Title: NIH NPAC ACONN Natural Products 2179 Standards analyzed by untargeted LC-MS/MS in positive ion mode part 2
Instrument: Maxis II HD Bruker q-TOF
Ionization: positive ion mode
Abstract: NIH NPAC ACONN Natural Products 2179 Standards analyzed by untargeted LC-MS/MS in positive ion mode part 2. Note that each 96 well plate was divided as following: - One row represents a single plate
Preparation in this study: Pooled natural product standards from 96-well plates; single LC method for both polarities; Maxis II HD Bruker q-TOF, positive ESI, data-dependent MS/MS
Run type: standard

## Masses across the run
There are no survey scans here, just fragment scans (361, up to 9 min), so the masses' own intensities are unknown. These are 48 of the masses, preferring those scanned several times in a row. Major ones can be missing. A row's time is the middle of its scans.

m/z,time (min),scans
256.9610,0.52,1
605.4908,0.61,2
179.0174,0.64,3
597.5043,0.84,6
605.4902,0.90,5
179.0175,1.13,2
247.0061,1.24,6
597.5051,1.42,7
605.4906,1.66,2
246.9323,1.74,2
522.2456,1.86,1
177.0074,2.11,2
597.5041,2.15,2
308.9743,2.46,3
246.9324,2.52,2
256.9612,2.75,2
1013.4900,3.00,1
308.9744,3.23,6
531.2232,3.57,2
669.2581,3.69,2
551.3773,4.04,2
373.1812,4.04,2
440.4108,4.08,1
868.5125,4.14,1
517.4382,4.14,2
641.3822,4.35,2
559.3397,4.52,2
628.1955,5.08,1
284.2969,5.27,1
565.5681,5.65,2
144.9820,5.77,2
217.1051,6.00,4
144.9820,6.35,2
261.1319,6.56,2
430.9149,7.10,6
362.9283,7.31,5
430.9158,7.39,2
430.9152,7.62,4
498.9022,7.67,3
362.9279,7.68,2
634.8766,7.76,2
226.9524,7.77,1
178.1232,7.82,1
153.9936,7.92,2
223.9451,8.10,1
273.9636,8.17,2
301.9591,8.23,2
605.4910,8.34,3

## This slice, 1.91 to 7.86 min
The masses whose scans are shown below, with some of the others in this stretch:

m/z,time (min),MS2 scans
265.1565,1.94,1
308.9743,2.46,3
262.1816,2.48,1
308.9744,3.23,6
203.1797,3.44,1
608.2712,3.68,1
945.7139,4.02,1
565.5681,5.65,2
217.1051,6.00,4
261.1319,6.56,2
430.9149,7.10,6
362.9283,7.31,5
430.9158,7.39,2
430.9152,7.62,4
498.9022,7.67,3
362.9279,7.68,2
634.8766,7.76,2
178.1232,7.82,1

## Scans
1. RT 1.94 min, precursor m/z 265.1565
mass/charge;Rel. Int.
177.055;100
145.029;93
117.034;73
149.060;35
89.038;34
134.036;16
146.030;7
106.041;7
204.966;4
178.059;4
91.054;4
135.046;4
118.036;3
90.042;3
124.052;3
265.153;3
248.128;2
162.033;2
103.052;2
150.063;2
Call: Feruloylputrescine, COc1cc(C=CC(=O)NCCCCN)ccc1O; C14H20N2O3, [M+H]+. No standard was run. Likely class: Cinnamic acids and derivatives.
Structure candidates for C14H20N2O3 [M+H]+, most likely first: Feruloylputrescine, COc1cc(C=CC(=O)NCCCCN)ccc1O: 0.95; not listed: 0.05

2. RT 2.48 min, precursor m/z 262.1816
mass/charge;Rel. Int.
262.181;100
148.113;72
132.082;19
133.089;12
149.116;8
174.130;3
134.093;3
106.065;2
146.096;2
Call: Ion formula C16H24NO2+; adduct and structure open.

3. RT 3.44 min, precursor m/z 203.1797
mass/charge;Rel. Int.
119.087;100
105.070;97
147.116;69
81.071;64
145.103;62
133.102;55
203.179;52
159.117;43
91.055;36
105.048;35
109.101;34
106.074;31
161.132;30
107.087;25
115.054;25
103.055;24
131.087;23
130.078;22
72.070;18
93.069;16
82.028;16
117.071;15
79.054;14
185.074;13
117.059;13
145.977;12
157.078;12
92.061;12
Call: Ion formula C15H23+; adduct and structure open.

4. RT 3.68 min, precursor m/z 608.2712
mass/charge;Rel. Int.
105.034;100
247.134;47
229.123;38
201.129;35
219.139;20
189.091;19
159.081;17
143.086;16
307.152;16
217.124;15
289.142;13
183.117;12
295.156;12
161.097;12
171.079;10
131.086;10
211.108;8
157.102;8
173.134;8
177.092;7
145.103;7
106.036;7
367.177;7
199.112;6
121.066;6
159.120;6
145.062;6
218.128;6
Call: C30H42NO12+; most likely C30H38O12 as [M+NH4]+. No structure assigned. Likely class: Carboxylic acids and derivatives.

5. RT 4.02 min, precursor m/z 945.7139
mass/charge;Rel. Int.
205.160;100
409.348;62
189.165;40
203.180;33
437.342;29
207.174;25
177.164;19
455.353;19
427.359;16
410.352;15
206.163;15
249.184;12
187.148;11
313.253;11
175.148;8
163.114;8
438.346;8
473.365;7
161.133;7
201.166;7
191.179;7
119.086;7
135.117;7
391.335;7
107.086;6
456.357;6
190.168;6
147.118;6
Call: Ion formula C60H97O8+; adduct and structure open.

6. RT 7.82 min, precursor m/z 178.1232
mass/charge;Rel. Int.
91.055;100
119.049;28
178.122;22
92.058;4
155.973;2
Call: Ion formula C11H16NO+; adduct and structure open.
Structure candidates for C11H16NO [M]+, most likely first: (2-formylphenyl)methyl-trimethylazanium, C[N+](C)(C)Cc1ccccc1C=O: 0.21; (4-formylphenyl)methyl-trimethylazanium, C[N+](C)(C)Cc1ccc(C=O)cc1: 0.21; trimethyl-(2-oxo-1-phenylethyl)azanium, C[N+](C)(C)C(C=O)c1ccccc1: 0.05; trimethyl(phenacyl)azanium, C[N+](C)(C)CC(=O)c1ccccc1: 0.05; not listed: 0.48

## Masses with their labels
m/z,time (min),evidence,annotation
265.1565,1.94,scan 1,"Feruloylputrescine, C14H20N2O3 [M+H]+"
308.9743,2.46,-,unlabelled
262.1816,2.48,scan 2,C16H24NO2+
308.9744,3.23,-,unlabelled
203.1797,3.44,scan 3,C15H23+
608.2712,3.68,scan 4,probably C30H38O12 [M+NH4]+
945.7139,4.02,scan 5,C60H97O8+
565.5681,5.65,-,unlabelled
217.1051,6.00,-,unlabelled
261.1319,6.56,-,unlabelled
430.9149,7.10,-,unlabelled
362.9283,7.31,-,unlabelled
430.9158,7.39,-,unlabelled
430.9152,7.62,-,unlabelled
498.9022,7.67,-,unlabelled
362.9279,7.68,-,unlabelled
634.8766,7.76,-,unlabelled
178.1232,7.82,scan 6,C11H16NO+